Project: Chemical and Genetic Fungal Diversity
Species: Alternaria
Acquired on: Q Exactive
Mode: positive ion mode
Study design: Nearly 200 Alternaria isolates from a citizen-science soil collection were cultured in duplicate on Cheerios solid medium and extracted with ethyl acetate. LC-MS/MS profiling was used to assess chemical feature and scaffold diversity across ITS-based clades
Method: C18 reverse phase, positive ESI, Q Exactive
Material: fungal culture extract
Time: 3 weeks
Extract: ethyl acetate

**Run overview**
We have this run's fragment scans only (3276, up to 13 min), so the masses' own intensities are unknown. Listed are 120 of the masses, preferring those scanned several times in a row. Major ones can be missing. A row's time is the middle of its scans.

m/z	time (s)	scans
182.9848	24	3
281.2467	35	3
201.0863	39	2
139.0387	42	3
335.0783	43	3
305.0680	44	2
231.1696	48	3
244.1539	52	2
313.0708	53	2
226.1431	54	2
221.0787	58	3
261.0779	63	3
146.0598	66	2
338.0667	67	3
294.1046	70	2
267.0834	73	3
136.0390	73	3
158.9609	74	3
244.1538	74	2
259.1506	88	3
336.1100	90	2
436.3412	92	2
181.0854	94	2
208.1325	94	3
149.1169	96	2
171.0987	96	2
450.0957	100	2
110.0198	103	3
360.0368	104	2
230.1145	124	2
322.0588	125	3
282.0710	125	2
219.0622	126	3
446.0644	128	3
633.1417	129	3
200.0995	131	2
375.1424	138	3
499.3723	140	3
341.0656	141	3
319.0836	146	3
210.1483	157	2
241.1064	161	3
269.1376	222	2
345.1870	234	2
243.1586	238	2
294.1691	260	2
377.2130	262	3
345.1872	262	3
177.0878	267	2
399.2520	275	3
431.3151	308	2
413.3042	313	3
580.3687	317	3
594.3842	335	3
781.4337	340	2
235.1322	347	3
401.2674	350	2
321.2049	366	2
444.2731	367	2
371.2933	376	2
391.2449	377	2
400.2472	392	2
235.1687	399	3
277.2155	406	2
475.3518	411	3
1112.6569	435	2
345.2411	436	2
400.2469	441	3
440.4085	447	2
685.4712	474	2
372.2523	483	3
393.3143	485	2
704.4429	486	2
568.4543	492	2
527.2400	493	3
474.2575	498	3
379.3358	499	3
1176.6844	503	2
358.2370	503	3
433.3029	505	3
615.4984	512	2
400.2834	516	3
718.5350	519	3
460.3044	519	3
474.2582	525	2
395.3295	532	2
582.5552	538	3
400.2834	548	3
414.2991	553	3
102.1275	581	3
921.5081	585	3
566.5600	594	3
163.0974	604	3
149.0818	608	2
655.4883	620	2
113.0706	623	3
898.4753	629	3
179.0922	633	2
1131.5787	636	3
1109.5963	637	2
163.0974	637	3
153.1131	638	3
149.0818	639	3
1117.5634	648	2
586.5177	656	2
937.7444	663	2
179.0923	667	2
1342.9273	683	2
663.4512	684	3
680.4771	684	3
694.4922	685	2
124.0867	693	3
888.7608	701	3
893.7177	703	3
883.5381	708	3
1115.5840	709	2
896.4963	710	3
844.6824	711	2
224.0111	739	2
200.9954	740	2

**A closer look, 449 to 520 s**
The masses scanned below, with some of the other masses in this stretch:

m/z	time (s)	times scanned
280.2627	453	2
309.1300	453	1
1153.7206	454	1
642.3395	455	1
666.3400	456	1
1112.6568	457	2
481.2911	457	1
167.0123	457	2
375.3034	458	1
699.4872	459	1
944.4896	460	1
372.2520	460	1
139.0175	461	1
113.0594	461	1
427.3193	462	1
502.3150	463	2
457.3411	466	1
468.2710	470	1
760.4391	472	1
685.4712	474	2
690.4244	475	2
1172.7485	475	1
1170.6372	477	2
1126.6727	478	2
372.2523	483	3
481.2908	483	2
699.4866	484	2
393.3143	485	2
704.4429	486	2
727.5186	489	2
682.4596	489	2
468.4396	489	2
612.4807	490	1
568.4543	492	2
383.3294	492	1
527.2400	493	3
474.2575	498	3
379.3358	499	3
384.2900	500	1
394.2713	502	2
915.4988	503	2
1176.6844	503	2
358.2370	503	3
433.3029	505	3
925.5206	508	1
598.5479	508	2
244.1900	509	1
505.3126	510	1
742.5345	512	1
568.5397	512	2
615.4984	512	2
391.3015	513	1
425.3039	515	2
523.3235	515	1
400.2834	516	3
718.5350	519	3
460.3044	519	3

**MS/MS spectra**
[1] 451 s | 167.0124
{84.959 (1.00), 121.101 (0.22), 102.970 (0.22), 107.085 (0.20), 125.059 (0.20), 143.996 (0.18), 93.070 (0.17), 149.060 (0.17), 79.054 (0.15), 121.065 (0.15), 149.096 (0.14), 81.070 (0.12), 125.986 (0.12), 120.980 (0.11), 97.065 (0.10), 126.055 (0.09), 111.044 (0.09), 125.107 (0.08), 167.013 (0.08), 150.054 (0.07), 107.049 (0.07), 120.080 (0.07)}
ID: Ion formula probably C11H3O2+. May be an in-source fragment.

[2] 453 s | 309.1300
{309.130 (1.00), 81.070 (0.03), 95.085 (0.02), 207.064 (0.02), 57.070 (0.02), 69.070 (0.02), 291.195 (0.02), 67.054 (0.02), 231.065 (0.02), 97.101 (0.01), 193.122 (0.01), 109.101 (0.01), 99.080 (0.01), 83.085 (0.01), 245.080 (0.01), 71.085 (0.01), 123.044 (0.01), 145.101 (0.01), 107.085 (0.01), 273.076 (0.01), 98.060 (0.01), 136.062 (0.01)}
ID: Ion formula probably C14H22NaO6+. Estimated probability 0.70.
Peak formulas, by exact mass:
  309.130: C14H22NaO6+ (precursor)
  207.064: C11H11O4+
  193.122: C12H17O2+ (C2H5NaO4 lost)
  145.101: C11H13+
  123.044: C7H7O2+ (C7H15NaO4 lost)
  109.101: C8H13+
  107.085: C8H11+
  99.080: C6H11O+
  97.101: C7H13+
  95.085: C7H11+
  83.085: C6H11+
  81.070: C6H9+
  71.085: C5H11+
  69.070: C5H9+
  67.054: C5H7+
  57.070: C4H9+

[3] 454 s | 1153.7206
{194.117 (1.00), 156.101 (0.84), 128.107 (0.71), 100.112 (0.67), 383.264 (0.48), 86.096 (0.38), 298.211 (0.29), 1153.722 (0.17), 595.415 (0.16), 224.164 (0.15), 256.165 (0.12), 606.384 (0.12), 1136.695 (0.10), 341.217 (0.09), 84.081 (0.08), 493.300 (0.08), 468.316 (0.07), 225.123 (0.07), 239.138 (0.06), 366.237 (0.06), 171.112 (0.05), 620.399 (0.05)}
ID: Likely formula C59H96N10O13 ([M+H]+, ion C59H97N10O13+). Estimated probability 0.71.
Peak formulas, by exact mass:
  1153.722: C59H97N10O13+ (precursor)
  1136.695: C59H94N9O13+ (NH3 lost)
  366.237: C19H32N3O4+
  298.211: C15H28N3O3+
  256.165: C12H22N3O3+
  239.138: C12H19N2O3+
  225.123: C11H17N2O3+
  224.164: C13H22NO2+
  194.117: C11H16NO2+
  171.112: C8H15N2O2+
  156.101: C8H14NO2+
  128.107: C7H14NO+
  100.112: C6H14N+
  86.096: C5H12N+
  84.081: C5H10N+

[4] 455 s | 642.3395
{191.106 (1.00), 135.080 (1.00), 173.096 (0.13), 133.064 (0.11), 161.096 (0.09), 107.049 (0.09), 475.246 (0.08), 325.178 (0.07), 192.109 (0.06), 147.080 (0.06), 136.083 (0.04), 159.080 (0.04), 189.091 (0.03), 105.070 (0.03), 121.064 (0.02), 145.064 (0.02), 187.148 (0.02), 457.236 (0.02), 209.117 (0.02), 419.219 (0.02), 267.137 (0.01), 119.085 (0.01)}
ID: [M+NH4]+ of C39H44O7, probably CC(C)(c1ccc(OCC(O)COc2ccc(C(C)(C)c3ccc(OCC4CO4)cc3)cc2)cc1)c1ccc(OCC2CO2)cc1. Estimated probability 0.70.
Peak formulas, by exact mass:
  475.246: C30H35O5+ (C9H13NO2 lost)
  325.178: C21H25O3+
  191.106: C12H15O2+ from *C(C)(C)c1ccc(OCC2CO2)cc1
  173.096: C12H13O+
  161.096: C11H13O+
  147.080: C10H11O+
  135.080: C9H11O+
  133.064: C9H9O+
  107.049: C7H7O+
Ranked candidates for C39H44O7 [M+NH4]+:
  CC(C)(c1ccc(OCC(O)COc2ccc(C(C)(C)c3ccc(OCC4CO4)cc3)cc2)cc1)c1ccc(OCC2CO2)cc1, p=70%
  something else, p=30%

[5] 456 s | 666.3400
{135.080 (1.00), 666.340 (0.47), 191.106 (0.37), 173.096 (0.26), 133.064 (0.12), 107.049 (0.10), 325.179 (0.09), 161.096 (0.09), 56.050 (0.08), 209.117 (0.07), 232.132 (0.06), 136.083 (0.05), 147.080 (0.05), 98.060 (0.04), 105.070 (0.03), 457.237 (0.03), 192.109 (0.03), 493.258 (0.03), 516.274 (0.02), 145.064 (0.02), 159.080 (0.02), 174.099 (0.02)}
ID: Ion formula probably C41H48NO7+. Estimated probability 0.68.
Peak formulas, by exact mass:
  666.340: C41H48NO7+ (precursor)
  325.179: C21H25O3+
  232.132: C14H18NO2+
  209.117: C12H17O3+
  191.106: C12H15O2+
  173.096: C12H13O+
  161.096: C11H13O+
  147.080: C10H11O+
  135.080: C9H11O+
  133.064: C9H9O+
  107.049: C7H7O+
  56.050: C3H6N+

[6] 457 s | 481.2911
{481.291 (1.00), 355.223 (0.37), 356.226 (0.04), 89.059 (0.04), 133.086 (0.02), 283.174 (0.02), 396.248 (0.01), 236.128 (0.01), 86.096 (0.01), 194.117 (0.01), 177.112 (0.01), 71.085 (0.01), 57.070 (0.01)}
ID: Likely formula C28H42O5 ([M+Na]+, ion C28H42NaO5+). Estimated probability 0.82.
Peak formulas, by exact mass:
  481.291: C28H42NaO5+ (precursor)
  355.223: C21H32NaO3+ (C7H10O2 lost)

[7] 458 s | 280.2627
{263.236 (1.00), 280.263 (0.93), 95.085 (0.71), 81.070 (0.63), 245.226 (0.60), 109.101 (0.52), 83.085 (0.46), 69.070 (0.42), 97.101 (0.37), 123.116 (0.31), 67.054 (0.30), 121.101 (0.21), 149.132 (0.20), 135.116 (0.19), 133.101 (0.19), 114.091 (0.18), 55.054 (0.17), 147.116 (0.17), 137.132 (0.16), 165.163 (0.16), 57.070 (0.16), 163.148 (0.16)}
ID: A weak lead: FA 18:2 amide, C18H33NO, [M+H]+. Estimated probability 0.66.
Peak formulas, by exact mass:
  280.263: C18H34NO+ (precursor)
  263.236: C18H31O+ (NH3 lost)
  245.226: C18H29+ (H2O + NH3 lost)
  165.163: C12H21+ (C6H13NO lost)
  163.148: C12H19+ (C6H15NO lost)
  149.132: C11H17+ (C7H17NO lost)
  147.116: C11H15+
  137.132: C10H17+ (C8H17NO lost)
  135.116: C10H15+ (C8H19NO lost)
  133.101: C10H13+
  123.116: C9H15+ (C9H19NO lost)
  121.101: C9H13+ (C9H21NO lost)
  114.091: C6H12NO+ (C12H22 lost)
  109.101: C8H13+ (C10H21NO lost)
  97.101: C7H13+ (C11H21NO lost)
  95.085: C7H11+ (C11H23NO lost)
  83.085: C6H11+ (C12H23NO lost)
  81.070: C6H9+ (C12H25NO lost)
  69.070: C5H9+
  67.054: C5H7+
  57.070: C4H9+
  55.054: C4H7+

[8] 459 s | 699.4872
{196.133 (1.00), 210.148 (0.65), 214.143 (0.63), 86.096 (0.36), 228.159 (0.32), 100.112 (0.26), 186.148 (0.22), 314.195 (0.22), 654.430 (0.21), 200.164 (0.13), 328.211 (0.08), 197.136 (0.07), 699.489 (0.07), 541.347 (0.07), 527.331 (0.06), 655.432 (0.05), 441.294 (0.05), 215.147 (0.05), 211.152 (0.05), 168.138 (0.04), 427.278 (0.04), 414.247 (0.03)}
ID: Ion formula probably C36H67N4O9+. Estimated probability 0.57.
Peak formulas, by exact mass:
  699.489: C36H67N4O9+ (precursor)
  654.430: C34H60N3O9+ (C2H7N lost)
  541.347: C28H49N2O8+ (C8H18N2O lost)
  527.331: C27H47N2O8+ (C9H20N2O lost)
  441.294: C23H41N2O6+
  328.211: C17H30NO5+
  314.195: C16H28NO5+
  228.159: C12H22NO3+
  214.143: C11H20NO3+
  210.148: C12H20NO2+
  200.164: C11H22NO2+
  196.133: C11H18NO2+
  186.148: C10H20NO2+
  100.112: C6H14N+
  86.096: C5H12N+

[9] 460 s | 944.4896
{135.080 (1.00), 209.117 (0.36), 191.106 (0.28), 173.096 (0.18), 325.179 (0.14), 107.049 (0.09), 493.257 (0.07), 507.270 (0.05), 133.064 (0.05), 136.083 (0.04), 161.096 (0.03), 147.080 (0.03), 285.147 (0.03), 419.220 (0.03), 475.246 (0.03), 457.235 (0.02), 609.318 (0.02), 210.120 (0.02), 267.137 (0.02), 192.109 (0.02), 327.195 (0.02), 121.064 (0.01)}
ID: Likely formula C57H66O11 ([M+NH4]+, ion C57H70NO11+). Estimated probability 0.85.
Peak formulas, by exact mass:
  493.257: C30H37O6+
  325.179: C21H25O3+
  209.117: C12H17O3+
  191.106: C12H15O2+
  173.096: C12H13O+
  135.080: C9H11O+
  133.064: C9H9O+
  107.049: C7H7O+
Ranked candidates for C57H66O11 [M+NH4]+:
  CC(C)(c1ccc(OCC(O)CO)cc1)c1ccc(OCC(O)COc2ccc(C(C)(C)c3ccc(OCC(O)COc4ccc(C(C)(C)c5ccc(OCC6CO6)cc5)cc4)cc3)cc2)cc1 (in silico), p=16%
  something else, p=84%

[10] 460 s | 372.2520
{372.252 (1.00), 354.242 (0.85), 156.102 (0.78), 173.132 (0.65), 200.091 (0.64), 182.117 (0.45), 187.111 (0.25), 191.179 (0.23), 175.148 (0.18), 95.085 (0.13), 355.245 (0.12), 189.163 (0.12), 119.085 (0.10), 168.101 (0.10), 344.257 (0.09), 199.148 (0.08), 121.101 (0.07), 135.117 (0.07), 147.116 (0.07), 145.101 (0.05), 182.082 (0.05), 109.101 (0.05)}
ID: Likely formula C23H33NO3 ([M+H]+, ion C23H34NO3+). This scan alone may not settle the call. Estimated probability 0.80.
Peak formulas, by exact mass:
  372.252: C23H34NO3+ (precursor)
  354.242: C23H32NO2+ (H2O lost)
  344.257: C22H34NO2+ (CO lost)
  199.148: C15H19+ (C8H15NO3 lost)
  191.179: C14H23+ (C9H11NO3 lost)
  189.163: C14H21+ (C9H13NO3 lost)
  187.111: C13H15O+ (C10H19NO2 lost)
  182.117: C10H16NO2+ (C13H18O lost)
  182.082: C9H12NO3+ (C14H22 lost)
  175.148: C13H19+ (C10H15NO3 lost)
  173.132: C13H17+ (C10H17NO3 lost)
  168.101: C9H14NO2+
  156.102: C8H14NO2+
  147.116: C11H15+
  145.101: C11H13+
  135.117: C10H15+
  121.101: C9H13+
  119.085: C9H11+
  109.101: C8H13+
  95.085: C7H11+

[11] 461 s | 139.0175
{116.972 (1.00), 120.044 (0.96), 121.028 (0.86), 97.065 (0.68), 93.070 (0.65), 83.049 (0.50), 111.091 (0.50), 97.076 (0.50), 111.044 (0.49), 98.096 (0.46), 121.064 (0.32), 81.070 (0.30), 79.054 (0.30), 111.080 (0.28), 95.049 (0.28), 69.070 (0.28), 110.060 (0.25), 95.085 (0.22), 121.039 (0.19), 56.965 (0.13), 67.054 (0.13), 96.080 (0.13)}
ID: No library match. Formula: undetermined.

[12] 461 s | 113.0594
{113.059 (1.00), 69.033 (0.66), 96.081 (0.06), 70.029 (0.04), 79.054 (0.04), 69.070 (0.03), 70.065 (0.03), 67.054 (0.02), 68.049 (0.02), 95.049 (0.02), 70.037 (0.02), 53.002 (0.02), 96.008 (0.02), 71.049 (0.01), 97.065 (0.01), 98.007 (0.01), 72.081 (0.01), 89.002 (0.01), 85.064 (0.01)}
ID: [M+H-H2O]+ of C6H10O3; best candidate, uncertain: (Hydroxyethyl)methacrylate, C=C(C)C(=O)OCCO. Estimated probability 0.67.
Peak formulas, by exact mass:
  113.059: C6H9O2+ (precursor)
  69.070: C5H9+ (CO2 lost)
  69.033: C4H5O+ (C2H4O lost)
Ranked candidates for C6H10O3 [M+H-H2O]+:
  (Hydroxyethyl)methacrylate, C=C(C)C(=O)OCCO, p=67%
  something else, p=33%

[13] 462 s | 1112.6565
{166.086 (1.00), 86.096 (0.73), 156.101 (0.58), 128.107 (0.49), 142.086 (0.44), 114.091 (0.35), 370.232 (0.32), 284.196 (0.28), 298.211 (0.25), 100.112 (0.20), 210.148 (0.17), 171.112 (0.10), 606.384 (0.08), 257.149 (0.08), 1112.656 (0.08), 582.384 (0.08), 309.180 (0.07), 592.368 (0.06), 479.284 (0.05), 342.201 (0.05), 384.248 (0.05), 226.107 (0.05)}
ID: [M+H]+ of C56H89N9O14; a weak lead is CCC(C)C1C(=O)N(C)C(C(C)CC)C(=O)NCC(=O)N(C)C(C(C)C)C(=O)NC(Cc2ccc(O)cc2)C(=O)OC(C)C(=O)N2CCCCC2C(=O)N(C)C(C(C)C)C(=O)NC(C(C)C)C(=O)N(C)C(CC(=O)O)C(=O)N1C or something close to it. Estimated probability 0.52.
Peak formulas, by exact mass:
  1112.656: C56H90N9O14+ (precursor)
  384.248: C19H34N3O5+
  370.232: C18H32N3O5+
  342.201: C16H28N3O5+
  309.180: C16H25N2O4+
  298.211: C15H28N3O3+
  284.196: C14H26N3O3+
  257.149: C12H21N2O4+
  226.107: C11H16NO4+
  210.148: C12H20NO2+
  171.112: C8H15N2O2+
  166.086: C9H12NO2+
  156.101: C8H14NO2+
  142.086: C7H12NO2+
  128.107: C7H14NO+
  114.091: C6H12NO+
  100.112: C6H14N+
  86.096: C5H12N+

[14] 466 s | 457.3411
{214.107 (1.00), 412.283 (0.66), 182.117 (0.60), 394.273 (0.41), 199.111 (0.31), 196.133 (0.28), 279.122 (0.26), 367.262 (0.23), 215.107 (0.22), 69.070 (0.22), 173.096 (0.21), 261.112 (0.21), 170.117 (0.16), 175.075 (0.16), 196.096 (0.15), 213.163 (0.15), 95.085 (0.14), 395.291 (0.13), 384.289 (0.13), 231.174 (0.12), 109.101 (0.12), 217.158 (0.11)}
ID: Likely formula C28H41NO3 ([M+NH4]+, ion C28H45N2O3+). This scan alone may not settle the call. Estimated probability 0.76.
Peak formulas, by exact mass:
  412.283: C26H38NO3+ (C2H7N lost)
  394.273: C26H36NO2+
  384.289: C25H38NO2+ (C3H7NO lost)
  367.262: C25H35O2+ (C3H10N2O lost)
  231.174: C16H23O+
  217.158: C15H21O+
  215.107: C14H15O2+
  213.163: C16H21+
  199.111: C14H15O+
  196.133: C11H18NO2+
  196.096: C10H14NO3+
  182.117: C10H16NO2+
  175.075: C11H11O2+
  173.096: C12H13O+
  170.117: C9H16NO2+
  109.101: C8H13+
  95.085: C7H11+
  69.070: C5H9+

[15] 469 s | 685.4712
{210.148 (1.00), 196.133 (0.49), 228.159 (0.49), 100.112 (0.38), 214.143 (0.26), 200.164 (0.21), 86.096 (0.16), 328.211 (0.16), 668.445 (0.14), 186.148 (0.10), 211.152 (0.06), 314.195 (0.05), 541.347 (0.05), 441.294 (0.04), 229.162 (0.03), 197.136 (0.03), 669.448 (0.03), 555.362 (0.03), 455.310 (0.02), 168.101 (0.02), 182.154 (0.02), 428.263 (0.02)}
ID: Likely formula C35H61N3O9 ([M+NH4]+, ion C35H65N4O9+). Estimated probability 1.00.
Peak formulas, by exact mass:
  668.445: C35H62N3O9+ (NH3 lost)
  541.347: C28H49N2O8+ (C7H16N2O lost)
  441.294: C23H41N2O6+
  328.211: C17H30NO5+
  314.195: C16H28NO5+
  228.159: C12H22NO3+
  214.143: C11H20NO3+
  210.148: C12H20NO2+
  200.164: C11H22NO2+
  196.133: C11H18NO2+
  186.148: C10H20NO2+
  100.112: C6H14N+
  86.096: C5H12N+
Ranked candidates for C35H61N3O9 [M+NH4]+:
  Enniatin A1, CCC(C)C1C(=O)OC(C(C)C)C(=O)N(C)C(C(C)CC)C(=O)OC(C(C)C)C(=O)N(C)C(C(C)C)C(=O)OC(C(C)C)C(=O)N1C, p=10%
  CCC(C)C1C(=O)OC(C(C)C)C(=O)N(C)C(CC(C)C)C(=O)OC(C(C)C)C(=O)N(C)C(C(C)C)C(=O)OC(C(C)C)C(=O)N1C, p=3%
  something else, p=87%

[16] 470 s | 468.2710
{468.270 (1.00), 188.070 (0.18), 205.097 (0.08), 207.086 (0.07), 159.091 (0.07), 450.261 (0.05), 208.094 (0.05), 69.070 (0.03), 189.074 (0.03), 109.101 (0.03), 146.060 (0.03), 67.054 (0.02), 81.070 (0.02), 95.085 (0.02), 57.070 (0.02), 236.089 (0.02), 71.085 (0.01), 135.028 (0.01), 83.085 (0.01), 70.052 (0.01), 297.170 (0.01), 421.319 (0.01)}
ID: Likely formula C26H39NO5 ([M+Na]+, ion C26H39NNaO5+). This scan alone may not settle the call. Estimated probability 0.75.
Peak formulas, by exact mass:
  468.270: C26H39NNaO5+ (precursor)
  450.261: C26H37NNaO4+ (H2O lost)
  297.170: C16H25O5+ (C10H14NNa lost)
  236.089: C10H15NNaO4+
  208.094: C9H15NNaO3+
  188.070: C11H10NO2+
  146.060: C9H8NO+
  135.028: C4H7O5+
  109.101: C8H13+
  95.085: C7H11+
  83.085: C6H11+
  81.070: C6H9+
  71.085: C5H11+
  69.070: C5H9+
  67.054: C5H7+
  57.070: C4H9+

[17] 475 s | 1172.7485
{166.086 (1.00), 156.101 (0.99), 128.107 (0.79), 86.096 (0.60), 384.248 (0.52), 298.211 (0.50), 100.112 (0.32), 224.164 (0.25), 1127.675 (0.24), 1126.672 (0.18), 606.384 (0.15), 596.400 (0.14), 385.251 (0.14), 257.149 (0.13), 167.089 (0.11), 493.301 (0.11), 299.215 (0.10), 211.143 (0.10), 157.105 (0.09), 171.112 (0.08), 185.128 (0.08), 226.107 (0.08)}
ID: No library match. Formula: undetermined. Fragments with one fitting formula: 156.101 C8H14NO2+, 128.107 C7H14NO+, 100.112 C6H14N+, 86.096 C5H12N+.

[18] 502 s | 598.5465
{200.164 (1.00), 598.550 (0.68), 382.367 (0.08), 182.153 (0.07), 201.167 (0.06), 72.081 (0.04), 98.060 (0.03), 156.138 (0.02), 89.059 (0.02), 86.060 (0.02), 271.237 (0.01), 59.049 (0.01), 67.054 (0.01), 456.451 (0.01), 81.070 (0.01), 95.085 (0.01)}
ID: Ion formula probably C35H72N3O4+. Estimated probability 0.50.
Peak formulas, by exact mass:
  598.550: C35H72N3O4+ (precursor)
  382.367: C24H48NO2+
  200.164: C11H22NO2+
  182.153: C11H20NO+

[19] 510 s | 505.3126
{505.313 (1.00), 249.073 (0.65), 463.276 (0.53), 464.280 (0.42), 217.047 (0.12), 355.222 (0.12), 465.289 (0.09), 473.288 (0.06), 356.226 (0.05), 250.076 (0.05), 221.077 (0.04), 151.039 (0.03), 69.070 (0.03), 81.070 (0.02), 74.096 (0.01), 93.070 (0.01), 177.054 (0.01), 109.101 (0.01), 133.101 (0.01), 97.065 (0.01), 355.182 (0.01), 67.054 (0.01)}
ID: Likely formula C27H46O7 ([M+Na]+, ion C27H46NaO7+).

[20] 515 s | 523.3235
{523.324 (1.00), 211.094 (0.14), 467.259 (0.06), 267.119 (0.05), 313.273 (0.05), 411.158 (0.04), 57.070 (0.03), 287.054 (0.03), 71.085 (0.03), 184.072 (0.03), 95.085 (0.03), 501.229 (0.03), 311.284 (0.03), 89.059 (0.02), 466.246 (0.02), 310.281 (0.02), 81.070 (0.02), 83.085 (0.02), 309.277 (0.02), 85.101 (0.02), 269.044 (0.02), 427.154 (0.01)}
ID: Ion formula probably C27H48NaO8+. Estimated probability 0.63.
Peak formulas, by exact mass:
  523.324: C27H48NaO8+ (precursor)
  467.259: C23H40NaO8+ (C4H8 lost)
  313.273: C19H37O3+
  309.277: C20H37O2+
  267.119: C12H20NaO5+
  211.094: C9H16NaO4+
  95.085: C7H11+
  85.101: C6H13+
  83.085: C6H11+
  81.070: C6H9+
  71.085: C5H11+
  57.070: C4H9+

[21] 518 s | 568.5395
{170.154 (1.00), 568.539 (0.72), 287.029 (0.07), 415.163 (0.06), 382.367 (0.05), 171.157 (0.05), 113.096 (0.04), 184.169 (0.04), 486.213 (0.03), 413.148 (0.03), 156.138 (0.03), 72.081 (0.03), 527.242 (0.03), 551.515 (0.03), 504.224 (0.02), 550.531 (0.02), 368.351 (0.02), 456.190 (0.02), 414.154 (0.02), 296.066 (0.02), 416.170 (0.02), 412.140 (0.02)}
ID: Ion formula probably C34H70N3O3+. This ion alone may not settle the call. Estimated probability 0.58.
Peak formulas, by exact mass:
  568.539: C34H70N3O3+ (precursor)
  382.367: C24H48NO2+ (C10H22N2O lost)
  170.154: C10H20NO+
  113.096: C7H13O+

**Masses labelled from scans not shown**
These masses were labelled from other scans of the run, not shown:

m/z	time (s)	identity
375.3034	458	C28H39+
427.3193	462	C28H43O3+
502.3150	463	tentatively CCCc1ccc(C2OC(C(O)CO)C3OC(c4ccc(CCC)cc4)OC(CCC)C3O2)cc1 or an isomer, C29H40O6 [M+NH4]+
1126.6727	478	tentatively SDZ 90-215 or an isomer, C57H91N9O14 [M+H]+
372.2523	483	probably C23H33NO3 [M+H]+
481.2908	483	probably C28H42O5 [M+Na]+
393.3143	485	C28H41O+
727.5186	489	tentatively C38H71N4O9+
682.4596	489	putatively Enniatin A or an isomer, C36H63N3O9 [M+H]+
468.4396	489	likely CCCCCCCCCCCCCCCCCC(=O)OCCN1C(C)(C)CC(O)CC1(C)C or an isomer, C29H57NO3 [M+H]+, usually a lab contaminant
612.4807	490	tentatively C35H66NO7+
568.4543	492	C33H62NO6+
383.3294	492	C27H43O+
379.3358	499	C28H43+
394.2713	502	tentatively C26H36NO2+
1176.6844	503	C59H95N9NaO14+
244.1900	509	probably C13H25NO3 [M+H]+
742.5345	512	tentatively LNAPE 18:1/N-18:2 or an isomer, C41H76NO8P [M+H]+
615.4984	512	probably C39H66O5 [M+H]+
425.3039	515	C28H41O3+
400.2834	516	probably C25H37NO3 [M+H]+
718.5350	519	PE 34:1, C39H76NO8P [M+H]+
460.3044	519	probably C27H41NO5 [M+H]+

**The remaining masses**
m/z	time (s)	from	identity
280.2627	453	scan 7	tentatively FA 18:2 amide, C18H33NO [M+H]+
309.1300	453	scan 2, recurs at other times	tentatively C14H22NaO6+ (perhaps background, or a peak's tail)
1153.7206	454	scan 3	probably C59H96N10O13 [M+H]+
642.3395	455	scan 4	likely CC(C)(c1ccc(OCC(O)COc2ccc(C(C)(C)c3ccc(OCC4CO4)cc3)cc2)cc1)c1ccc(OCC2CO2)cc1, C39H44O7 [M+NH4]+, usually a lab contaminant
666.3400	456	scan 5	tentatively C41H48NO7+
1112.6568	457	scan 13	tentatively CCC(C)C1C(=O)N(C)C(C(C)CC)C(=O)NCC(=O)N(C)C(C(C)C)C(=O)NC(Cc2ccc(O)cc2)C(=O)OC(C)C(=O)N2CCCCC2C(=O)N(C)C(C(C)C)C(=O)NC(C(C)C)C(=O)N(C)C(CC(=O)O)C(=O)N1C or an isomer, C56H89N9O14 [M+H]+
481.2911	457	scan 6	probably C28H42O5 [M+Na]+
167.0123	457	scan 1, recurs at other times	tentatively C11H3O2+ (perhaps background, or a peak's tail)
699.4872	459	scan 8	tentatively C36H67N4O9+
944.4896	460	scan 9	probably C57H66O11 [M+NH4]+
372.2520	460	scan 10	probably C23H33NO3 [M+H]+
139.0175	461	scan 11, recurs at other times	unlabelled (perhaps background, or a peak's tail)
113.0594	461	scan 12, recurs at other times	tentatively (Hydroxyethyl)methacrylate, C6H10O3 [M+H-H2O]+, usually a lab contaminant (perhaps background, or a peak's tail)
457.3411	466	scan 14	probably C28H41NO3 [M+NH4]+
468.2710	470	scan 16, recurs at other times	probably C26H39NO5 [M+Na]+ (perhaps background, or a peak's tail)
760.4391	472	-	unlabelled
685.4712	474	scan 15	probably C35H61N3O9 [M+NH4]+
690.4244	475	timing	probably [M+Na]+ of the molecule that gives 685.4712 (C35H61N3O9)
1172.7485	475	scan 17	unlabelled
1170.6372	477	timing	probably [M+2Na-H]+ of the molecule that gives 1126.6727 (tentatively SDZ 90-215 or an isomer)
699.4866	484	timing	probably [M+NH4]+ of the molecule that gives 682.4596 (putatively Enniatin A or an isomer)
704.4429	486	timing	probably [M+Na]+ of the molecule that gives 682.4596 (putatively Enniatin A or an isomer)
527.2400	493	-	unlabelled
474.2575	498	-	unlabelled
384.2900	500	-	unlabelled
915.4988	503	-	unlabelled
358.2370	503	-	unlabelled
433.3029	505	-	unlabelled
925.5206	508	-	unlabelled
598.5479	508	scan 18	tentatively C35H72N3O4+
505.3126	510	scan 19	probably C27H46O7 [M+Na]+
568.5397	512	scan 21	tentatively C34H70N3O3+
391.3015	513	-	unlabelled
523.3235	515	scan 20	tentatively C27H48NaO8+

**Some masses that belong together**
- At 474 s, 2 masses probably come from one molecule, C35H61N3O9: 685.4712 [M+NH4]+ and 690.4244 [M+Na]+.
- At 478 s, 2 masses probably come from one molecule, tentatively SDZ 90-215 or an isomer (C57H91N9O14): 1126.6727 [M+H]+ and 1170.6372 [M+2Na-H]+.
- At 489 s, 3 masses probably come from one molecule, putatively Enniatin A or an isomer (C36H63N3O9): 682.4596 [M+H]+, 704.4429 [M+Na]+ and 699.4866 [M+NH4]+.